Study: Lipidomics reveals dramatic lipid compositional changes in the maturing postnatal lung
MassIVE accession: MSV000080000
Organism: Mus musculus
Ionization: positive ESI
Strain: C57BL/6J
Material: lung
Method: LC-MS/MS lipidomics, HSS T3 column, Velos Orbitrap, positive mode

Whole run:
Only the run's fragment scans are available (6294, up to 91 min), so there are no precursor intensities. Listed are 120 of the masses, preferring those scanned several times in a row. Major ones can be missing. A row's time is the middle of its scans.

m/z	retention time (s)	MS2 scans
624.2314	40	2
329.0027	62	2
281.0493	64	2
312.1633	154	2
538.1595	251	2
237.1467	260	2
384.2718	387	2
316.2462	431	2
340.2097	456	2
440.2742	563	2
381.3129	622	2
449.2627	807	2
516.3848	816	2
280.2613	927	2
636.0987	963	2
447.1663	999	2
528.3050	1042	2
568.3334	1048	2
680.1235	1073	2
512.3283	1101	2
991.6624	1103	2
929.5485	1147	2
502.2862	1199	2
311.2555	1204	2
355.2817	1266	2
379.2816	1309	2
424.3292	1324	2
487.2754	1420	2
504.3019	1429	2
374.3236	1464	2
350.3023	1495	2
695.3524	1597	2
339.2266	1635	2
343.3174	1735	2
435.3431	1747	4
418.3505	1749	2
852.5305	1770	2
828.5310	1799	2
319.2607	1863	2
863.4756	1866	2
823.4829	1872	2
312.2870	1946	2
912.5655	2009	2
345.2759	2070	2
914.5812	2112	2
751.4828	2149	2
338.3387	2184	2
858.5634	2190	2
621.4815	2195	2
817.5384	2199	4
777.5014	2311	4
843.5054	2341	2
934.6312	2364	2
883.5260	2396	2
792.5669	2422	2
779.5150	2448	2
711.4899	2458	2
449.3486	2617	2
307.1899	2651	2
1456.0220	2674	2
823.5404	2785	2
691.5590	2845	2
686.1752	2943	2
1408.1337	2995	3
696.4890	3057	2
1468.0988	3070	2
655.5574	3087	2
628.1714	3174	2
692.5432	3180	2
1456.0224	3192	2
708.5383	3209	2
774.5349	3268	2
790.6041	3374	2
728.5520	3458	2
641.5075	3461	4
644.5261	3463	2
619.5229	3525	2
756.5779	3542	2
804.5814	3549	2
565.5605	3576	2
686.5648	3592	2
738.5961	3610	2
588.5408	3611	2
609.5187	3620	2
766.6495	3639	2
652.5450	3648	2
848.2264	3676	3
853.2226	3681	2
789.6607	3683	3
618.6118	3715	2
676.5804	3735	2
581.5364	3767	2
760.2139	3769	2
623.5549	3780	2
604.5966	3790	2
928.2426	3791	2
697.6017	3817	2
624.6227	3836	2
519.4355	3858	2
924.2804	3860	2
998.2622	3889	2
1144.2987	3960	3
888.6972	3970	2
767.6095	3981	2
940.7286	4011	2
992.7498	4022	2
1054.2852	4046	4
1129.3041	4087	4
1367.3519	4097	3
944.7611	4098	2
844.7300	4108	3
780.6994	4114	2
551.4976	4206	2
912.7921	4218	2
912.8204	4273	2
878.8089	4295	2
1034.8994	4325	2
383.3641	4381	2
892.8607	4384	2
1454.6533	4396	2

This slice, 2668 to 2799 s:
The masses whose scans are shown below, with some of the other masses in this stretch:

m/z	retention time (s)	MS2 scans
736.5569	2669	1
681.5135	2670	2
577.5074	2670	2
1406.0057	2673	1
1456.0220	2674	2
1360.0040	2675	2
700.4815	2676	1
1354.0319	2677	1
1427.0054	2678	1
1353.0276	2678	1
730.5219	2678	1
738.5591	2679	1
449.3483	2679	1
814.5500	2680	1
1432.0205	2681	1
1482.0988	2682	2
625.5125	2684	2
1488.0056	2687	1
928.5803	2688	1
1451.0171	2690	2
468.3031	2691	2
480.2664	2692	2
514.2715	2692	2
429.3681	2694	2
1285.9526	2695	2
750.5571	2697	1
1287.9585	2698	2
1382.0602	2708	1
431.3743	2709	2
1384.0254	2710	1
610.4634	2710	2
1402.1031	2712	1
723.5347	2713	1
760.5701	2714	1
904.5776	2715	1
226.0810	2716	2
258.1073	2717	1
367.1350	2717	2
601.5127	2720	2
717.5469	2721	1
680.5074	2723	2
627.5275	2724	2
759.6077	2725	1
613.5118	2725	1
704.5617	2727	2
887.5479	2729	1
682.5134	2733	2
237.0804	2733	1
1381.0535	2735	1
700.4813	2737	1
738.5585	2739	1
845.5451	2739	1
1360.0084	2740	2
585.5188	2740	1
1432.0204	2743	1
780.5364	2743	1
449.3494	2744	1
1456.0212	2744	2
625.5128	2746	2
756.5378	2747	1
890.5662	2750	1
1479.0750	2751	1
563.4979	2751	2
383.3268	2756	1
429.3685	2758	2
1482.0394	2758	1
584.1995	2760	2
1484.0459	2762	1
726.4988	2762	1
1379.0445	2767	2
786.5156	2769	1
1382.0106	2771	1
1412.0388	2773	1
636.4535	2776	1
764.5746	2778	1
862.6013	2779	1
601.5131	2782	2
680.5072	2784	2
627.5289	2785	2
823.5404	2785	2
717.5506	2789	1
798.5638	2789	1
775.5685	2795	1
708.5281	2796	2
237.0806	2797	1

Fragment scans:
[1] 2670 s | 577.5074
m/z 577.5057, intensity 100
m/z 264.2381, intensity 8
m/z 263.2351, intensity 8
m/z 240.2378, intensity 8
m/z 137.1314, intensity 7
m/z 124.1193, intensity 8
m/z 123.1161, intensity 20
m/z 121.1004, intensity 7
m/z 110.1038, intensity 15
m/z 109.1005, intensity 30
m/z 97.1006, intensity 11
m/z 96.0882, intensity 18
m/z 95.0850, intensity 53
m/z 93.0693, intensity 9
Fragments with one fitting formula: 137.1314 C10H17+, 123.1161 C9H15+, 121.1004 C9H13+, 109.1005 C8H13+, 97.1006 C7H13+, 95.0850 C7H11+, 93.0693 C7H9+.

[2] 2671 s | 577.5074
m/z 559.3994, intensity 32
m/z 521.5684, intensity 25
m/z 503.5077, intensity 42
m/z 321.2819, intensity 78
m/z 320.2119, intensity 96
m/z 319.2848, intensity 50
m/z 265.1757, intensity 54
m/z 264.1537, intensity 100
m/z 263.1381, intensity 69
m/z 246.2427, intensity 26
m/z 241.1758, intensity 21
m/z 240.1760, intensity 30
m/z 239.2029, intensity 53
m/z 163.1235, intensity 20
Mass differences fit C2H2O3 to 503.5077.

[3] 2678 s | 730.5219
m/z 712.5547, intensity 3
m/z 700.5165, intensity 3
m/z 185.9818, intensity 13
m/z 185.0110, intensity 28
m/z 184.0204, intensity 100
Tentative formulas, best first: C40H76NO8S+, score 0.33.

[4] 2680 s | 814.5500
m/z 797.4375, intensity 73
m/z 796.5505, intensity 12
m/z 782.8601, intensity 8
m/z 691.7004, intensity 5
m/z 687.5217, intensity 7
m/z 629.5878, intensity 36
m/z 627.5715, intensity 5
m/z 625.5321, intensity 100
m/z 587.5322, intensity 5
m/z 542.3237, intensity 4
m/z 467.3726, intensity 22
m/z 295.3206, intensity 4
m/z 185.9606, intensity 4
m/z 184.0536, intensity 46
Ion formula probably C44H81NO10P+. This scan alone may not settle the call.

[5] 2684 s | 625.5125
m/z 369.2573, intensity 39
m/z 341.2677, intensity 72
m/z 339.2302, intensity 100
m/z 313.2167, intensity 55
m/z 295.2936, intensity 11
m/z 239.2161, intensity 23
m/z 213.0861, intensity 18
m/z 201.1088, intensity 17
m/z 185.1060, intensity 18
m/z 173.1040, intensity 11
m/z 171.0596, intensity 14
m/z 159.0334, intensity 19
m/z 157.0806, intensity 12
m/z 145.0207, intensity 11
Ion formula C41H69O4+; adduct and structure open. This scan alone may not settle the call.

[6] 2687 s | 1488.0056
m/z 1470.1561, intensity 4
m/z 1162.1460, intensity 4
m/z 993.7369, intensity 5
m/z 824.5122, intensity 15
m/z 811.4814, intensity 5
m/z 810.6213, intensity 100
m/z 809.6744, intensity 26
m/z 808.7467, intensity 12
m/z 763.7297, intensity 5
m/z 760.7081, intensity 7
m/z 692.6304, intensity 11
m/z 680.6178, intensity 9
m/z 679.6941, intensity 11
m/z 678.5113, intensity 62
Ion formula probably C75H135N14O16+. Much of the strong signal is not assigned to this ion.

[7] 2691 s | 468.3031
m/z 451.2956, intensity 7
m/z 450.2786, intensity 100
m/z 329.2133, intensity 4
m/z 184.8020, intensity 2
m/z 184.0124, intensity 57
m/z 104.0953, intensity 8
Ion formula C22H47NO7P+; adduct and structure open. This scan alone may not settle the call. Much of the strong signal is not assigned to this ion.

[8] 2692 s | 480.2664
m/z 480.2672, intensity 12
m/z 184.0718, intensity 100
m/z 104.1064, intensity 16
Fragments with one fitting formula: 104.1064 C5H14NO+. Tentative formulas, best first: C24H38N3O7+, score 0.21; C22H43NO8P+, score 0.14.

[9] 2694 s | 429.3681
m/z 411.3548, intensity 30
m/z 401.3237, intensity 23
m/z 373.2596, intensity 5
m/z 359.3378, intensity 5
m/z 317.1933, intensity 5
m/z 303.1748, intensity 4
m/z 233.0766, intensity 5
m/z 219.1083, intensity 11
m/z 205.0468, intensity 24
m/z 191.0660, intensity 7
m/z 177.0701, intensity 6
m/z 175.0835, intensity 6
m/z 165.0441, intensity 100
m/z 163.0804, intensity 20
Ion formula C29H49O2+; adduct and structure open. This scan alone may not settle the call. Much of the strong signal is not assigned to this ion.

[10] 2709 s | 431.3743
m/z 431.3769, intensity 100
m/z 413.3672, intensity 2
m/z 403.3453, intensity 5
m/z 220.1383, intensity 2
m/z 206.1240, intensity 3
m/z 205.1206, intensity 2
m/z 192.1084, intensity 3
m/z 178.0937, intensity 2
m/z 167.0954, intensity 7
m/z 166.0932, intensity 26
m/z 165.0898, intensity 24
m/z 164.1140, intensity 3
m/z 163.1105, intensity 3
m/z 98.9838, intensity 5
Mass differences fit C2H4 to 403.3453. Fragments with one fitting formula: 163.1105 C11H15O+.

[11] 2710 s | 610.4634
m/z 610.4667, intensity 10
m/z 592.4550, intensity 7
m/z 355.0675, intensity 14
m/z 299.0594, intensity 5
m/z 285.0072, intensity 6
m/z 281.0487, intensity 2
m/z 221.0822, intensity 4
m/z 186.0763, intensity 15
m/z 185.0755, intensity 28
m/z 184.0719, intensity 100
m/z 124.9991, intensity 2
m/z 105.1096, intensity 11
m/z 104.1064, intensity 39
Tentatively the lipid LPC 24:0 (C32H66NO7P, [M+H]+). What was isolated is the M+2 isotope of that ion.

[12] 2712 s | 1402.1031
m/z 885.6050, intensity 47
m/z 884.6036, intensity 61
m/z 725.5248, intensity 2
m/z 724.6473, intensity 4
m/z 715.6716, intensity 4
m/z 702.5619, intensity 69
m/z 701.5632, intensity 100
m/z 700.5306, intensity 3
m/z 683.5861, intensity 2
Ion formula probably C78H155N4O12P2+. Another ion of the same compound would help confirm this. Much of the strong signal is not assigned to this ion.

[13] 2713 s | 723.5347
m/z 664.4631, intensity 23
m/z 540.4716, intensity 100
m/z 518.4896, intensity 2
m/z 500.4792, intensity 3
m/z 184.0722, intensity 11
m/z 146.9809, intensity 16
Lipid SM 34:2;O2 (C39H77N2O6P, [M+Na]+); chains and positions are not fixed.
Fragment ions: 664.4631 C36H68NNaO6P+; 146.9809 C2H5NaO4P+

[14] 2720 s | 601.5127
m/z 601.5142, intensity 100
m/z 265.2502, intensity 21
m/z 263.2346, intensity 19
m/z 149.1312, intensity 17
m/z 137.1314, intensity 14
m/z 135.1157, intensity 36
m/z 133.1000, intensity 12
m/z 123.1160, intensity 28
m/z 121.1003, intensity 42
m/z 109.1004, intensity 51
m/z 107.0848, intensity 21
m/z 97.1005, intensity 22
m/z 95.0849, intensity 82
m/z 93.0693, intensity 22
Likely formula C39H70O5 ([M+H-H2O]+, ion C39H69O4+).
Fragment ions: 601.5142 C39H69O4+ (precursor); 265.2502 C18H33O+; 263.2346 C18H31O+; 149.1312 C11H17+; 137.1314 C10H17+; 135.1157 C10H15+; 133.1000 C10H13+; 123.1160 C9H15+; 121.1003 C9H13+; 109.1004 C8H13+; 107.0848 C8H11+; 97.1005 C7H13+; 95.0849 C7H11+; 93.0693 C7H9+

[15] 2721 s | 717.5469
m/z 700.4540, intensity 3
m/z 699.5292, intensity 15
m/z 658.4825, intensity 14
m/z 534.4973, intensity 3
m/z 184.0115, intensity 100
Tentative formulas, best first: C39H78N2O7P+, score 0.18.

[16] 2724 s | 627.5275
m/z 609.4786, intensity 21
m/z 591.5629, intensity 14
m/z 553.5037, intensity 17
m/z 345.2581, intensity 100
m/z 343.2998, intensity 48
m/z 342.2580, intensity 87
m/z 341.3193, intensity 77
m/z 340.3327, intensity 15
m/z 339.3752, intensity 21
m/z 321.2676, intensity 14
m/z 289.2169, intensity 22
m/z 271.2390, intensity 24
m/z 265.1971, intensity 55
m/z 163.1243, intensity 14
Ion formula C41H71O4+; adduct and structure open. This scan alone may not settle the call.

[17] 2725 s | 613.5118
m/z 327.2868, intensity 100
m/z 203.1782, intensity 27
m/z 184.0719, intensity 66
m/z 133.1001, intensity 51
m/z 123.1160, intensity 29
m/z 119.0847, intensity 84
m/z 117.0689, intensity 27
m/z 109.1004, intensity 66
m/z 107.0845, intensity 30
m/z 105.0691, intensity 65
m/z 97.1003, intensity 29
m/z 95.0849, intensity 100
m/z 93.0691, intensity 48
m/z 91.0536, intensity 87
Fragments with one fitting formula: 133.1001 C10H13+, 123.1160 C9H15+, 119.0847 C9H11+, 117.0689 C9H9+, 109.1004 C8H13+, 107.0845 C8H11+, 105.0691 C8H9+, 97.1003 C7H13+, 95.0849 C7H11+, 93.0691 C7H9+, 91.0536 C7H7+. Tentative formulas, best first: C40H69O4+, score 0.42.

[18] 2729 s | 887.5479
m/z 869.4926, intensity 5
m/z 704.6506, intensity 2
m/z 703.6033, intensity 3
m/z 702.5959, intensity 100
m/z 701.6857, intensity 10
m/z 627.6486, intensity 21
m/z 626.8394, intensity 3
Ion formula probably C47H82O13P+. What was isolated is the M+2 isotope of that ion.

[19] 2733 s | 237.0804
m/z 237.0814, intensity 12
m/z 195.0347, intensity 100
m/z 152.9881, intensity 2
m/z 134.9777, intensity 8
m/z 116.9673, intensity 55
Likely inorganic or metal-containing ion.

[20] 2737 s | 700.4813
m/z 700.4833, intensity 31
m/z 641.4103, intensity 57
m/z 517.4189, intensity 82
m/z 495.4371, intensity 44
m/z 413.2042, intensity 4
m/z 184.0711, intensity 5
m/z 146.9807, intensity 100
Tentatively the lipid PC 28:0 (C36H72NO8P, [M+Na]+).
Fragment ions: 700.4833 C36H72NNaO8P+ (precursor); 641.4103 C33H63NaO8P+; 517.4189 C31H58NaO4+; 146.9807 C2H5NaO4P+

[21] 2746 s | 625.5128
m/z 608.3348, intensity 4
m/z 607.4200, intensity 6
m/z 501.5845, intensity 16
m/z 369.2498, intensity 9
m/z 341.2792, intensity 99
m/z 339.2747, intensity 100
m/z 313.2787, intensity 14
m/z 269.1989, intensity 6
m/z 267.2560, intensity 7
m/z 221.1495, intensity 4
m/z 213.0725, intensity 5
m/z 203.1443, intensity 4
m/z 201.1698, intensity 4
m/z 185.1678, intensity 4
Ion formula probably C41H69O4+. This scan alone may not settle the call. Much of the strong signal is not assigned to this ion.

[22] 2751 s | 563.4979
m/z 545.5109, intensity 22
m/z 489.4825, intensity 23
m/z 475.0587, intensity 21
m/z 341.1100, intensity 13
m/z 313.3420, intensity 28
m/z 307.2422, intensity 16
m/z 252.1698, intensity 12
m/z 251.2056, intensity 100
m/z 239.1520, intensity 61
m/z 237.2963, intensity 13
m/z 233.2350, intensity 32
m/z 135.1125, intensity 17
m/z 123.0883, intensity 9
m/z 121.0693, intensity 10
Ion formula C36H67O4+; adduct and structure open. This scan alone may not settle the call. Much of the strong signal is not assigned to this ion.

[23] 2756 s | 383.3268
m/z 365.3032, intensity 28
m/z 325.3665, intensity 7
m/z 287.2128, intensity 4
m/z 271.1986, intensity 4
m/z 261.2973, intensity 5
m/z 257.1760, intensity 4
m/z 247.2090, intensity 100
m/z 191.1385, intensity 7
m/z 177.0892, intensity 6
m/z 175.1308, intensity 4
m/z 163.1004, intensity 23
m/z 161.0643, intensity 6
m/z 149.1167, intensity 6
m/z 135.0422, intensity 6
Ion formula C27H43O+; adduct and structure open. This scan alone may not settle the call. Much of the strong signal is not assigned to this ion.

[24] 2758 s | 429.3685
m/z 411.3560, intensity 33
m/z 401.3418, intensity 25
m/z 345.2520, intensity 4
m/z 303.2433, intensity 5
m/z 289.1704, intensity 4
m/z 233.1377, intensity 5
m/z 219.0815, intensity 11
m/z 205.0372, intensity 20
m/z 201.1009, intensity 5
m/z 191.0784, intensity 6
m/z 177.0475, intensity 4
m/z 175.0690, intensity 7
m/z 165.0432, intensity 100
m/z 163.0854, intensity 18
Ion formula C29H49O2+; adduct and structure open. This scan alone may not settle the call. Much of the strong signal is not assigned to this ion.

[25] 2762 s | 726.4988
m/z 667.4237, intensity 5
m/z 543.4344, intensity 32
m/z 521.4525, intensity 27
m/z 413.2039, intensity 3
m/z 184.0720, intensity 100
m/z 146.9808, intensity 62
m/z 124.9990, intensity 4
Ion formula C38H74NNaO8P+; adduct and structure open. Likely class: Glycerophospholipids. This scan alone may not settle the call.
Fragment ions: 667.4237 C35H65NaO8P+; 543.4344 C33H60NaO4+; 146.9808 C2H5NaO4P+

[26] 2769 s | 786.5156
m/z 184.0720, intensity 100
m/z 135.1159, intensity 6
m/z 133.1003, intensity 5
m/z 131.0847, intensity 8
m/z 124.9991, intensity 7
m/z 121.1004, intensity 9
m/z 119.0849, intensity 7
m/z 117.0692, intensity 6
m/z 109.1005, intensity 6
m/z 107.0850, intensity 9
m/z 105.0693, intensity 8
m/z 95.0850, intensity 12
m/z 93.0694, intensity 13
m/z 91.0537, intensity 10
Fragments with one fitting formula: 135.1159 C10H15+, 133.1003 C10H13+, 131.0847 C10H11+, 121.1004 C9H13+, 119.0849 C9H11+, 117.0692 C9H9+, 109.1005 C8H13+, 107.0850 C8H11+, 105.0693 C8H9+, 95.0850 C7H11+, 93.0694 C7H9+, 91.0537 C7H7+.

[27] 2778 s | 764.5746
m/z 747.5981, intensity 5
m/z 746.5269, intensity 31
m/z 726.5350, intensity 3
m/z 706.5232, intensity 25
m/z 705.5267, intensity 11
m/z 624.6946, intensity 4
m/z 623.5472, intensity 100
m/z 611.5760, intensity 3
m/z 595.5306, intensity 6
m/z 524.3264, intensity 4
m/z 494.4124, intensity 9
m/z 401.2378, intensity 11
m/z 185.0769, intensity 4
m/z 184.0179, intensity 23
Ion formula probably C41H83NO9P+.
Fragment ions: 623.5472 C39H76O3P+

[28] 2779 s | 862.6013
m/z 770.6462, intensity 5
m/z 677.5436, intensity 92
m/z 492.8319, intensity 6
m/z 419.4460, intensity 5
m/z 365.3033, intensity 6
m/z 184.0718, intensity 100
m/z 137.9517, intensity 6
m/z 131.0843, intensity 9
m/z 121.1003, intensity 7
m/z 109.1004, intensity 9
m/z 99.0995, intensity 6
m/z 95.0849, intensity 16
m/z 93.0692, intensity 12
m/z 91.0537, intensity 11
Fragments with one fitting formula: 131.0843 C10H11+, 121.1003 C9H13+, 109.1004 C8H13+, 95.0849 C7H11+, 93.0692 C7H9+, 91.0537 C7H7+.

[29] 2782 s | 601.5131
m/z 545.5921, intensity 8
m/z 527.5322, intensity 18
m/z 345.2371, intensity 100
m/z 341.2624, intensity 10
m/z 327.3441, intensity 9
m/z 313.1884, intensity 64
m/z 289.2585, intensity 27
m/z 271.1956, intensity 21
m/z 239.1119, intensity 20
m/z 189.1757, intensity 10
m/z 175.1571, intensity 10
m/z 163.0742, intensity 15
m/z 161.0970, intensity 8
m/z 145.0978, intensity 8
Ion formula C39H69O4+; adduct and structure open. This scan alone may not settle the call. Much of the strong signal is not assigned to this ion.

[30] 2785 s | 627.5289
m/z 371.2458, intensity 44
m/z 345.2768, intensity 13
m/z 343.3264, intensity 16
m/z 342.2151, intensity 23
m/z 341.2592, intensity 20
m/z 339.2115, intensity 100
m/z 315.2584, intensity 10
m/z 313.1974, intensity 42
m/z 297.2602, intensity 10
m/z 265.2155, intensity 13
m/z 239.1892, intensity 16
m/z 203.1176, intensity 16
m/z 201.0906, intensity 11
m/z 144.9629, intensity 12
Ion formula C41H71O4+; adduct and structure open. This scan alone may not settle the call.

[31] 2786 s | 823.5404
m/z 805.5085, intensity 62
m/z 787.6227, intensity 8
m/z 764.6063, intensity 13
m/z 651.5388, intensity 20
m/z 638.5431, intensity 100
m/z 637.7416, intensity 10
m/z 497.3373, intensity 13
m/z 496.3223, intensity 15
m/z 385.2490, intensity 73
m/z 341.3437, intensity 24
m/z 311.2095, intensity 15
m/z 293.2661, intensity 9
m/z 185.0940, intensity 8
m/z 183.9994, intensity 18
Ion formula probably C46H80O10P+.
Fragment ions: 497.3373 C28H50O5P+; 185.0940 C13H13O+; 183.9994 C7H4O6+•

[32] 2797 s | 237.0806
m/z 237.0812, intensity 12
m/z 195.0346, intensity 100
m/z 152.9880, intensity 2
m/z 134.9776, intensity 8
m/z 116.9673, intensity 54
Likely inorganic or metal-containing ion.

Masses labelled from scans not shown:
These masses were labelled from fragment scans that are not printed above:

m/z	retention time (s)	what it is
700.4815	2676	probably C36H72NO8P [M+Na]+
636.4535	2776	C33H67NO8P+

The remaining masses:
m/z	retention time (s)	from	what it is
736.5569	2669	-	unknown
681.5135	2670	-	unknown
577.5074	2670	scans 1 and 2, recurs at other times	unknown (perhaps background, or a peak's tail)
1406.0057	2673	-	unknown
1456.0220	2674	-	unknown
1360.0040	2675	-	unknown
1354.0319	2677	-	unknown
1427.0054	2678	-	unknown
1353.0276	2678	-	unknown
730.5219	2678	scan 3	unknown
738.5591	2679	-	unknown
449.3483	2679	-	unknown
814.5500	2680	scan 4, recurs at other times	tentatively C44H81NO10P+ (perhaps background, or a peak's tail)
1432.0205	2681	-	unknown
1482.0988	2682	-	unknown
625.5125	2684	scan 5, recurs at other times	probably C41H69O4+ (perhaps background, or a peak's tail)
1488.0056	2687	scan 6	tentatively C75H135N14O16+ (the spectrum may be mixed)
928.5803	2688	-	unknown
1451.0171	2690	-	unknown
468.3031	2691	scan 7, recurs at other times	probably C22H47NO7P+ (the spectrum may be mixed) (perhaps background, or a peak's tail)
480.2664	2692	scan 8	unknown
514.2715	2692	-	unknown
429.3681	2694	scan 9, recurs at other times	probably C29H49O2+ (the spectrum may be mixed) (perhaps background, or a peak's tail)
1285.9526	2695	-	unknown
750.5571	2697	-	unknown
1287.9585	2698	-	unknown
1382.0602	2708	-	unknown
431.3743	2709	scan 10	unknown
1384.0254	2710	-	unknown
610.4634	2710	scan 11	perhaps an isotope peak of C32H67NO7P+
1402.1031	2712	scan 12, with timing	probably [2M+H]+ of the molecule that gives 723.5347 (SM 34:2;O2)
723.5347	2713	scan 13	SM 34:2;O2, C39H77N2O6P [M+Na]+
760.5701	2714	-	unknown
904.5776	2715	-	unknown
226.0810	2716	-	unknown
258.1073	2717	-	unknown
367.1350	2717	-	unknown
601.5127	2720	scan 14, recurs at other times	probably C39H70O5 [M+H-H2O]+ (perhaps background, or a peak's tail)
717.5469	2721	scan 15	unknown
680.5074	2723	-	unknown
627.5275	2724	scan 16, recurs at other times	probably C41H71O4+ (perhaps background, or a peak's tail)
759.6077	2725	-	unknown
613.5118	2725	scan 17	unknown
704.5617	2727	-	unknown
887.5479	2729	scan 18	perhaps an isotope peak of C47H82O13P+
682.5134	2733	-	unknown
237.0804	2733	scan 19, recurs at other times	probably an inorganic or metal-containing ion (perhaps background, or a peak's tail)
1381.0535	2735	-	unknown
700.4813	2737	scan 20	tentatively PC 28:0, C36H72NO8P [M+Na]+
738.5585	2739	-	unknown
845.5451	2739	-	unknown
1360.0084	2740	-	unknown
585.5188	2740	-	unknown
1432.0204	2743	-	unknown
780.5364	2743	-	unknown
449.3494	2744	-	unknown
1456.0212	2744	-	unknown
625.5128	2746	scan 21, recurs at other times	tentatively C41H69O4+ (the spectrum may be mixed) (perhaps background, or a peak's tail)
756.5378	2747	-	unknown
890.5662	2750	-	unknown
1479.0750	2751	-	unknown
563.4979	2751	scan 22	probably C36H67O4+ (the spectrum may be mixed)
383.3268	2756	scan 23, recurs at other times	probably C27H43O+ (the spectrum may be mixed) (perhaps background, or a peak's tail)
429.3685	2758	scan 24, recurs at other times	probably C29H49O2+ (the spectrum may be mixed) (perhaps background, or a peak's tail)
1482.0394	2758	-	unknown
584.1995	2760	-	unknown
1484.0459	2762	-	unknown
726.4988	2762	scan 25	probably C38H74NNaO8P+
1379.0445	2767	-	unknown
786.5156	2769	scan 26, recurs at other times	unknown (perhaps background, or a peak's tail)
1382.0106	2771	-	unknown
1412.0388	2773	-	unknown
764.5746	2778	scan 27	tentatively C41H83NO9P+
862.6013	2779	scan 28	unknown
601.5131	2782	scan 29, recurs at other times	probably C39H69O4+ (the spectrum may be mixed) (perhaps background, or a peak's tail)
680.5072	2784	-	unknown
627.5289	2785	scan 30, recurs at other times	probably C41H71O4+ (perhaps background, or a peak's tail)
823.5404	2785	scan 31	tentatively C46H80O10P+
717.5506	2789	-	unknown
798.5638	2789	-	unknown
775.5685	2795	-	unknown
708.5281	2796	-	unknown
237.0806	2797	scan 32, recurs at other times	probably an inorganic or metal-containing ion (perhaps background, or a peak's tail)

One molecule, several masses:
- At 2713 s, 2 masses probably come from one molecule, SM 34:2;O2 (C39H77N2O6P): 723.5347 [M+Na]+ and 1402.1031 [2M+H]+.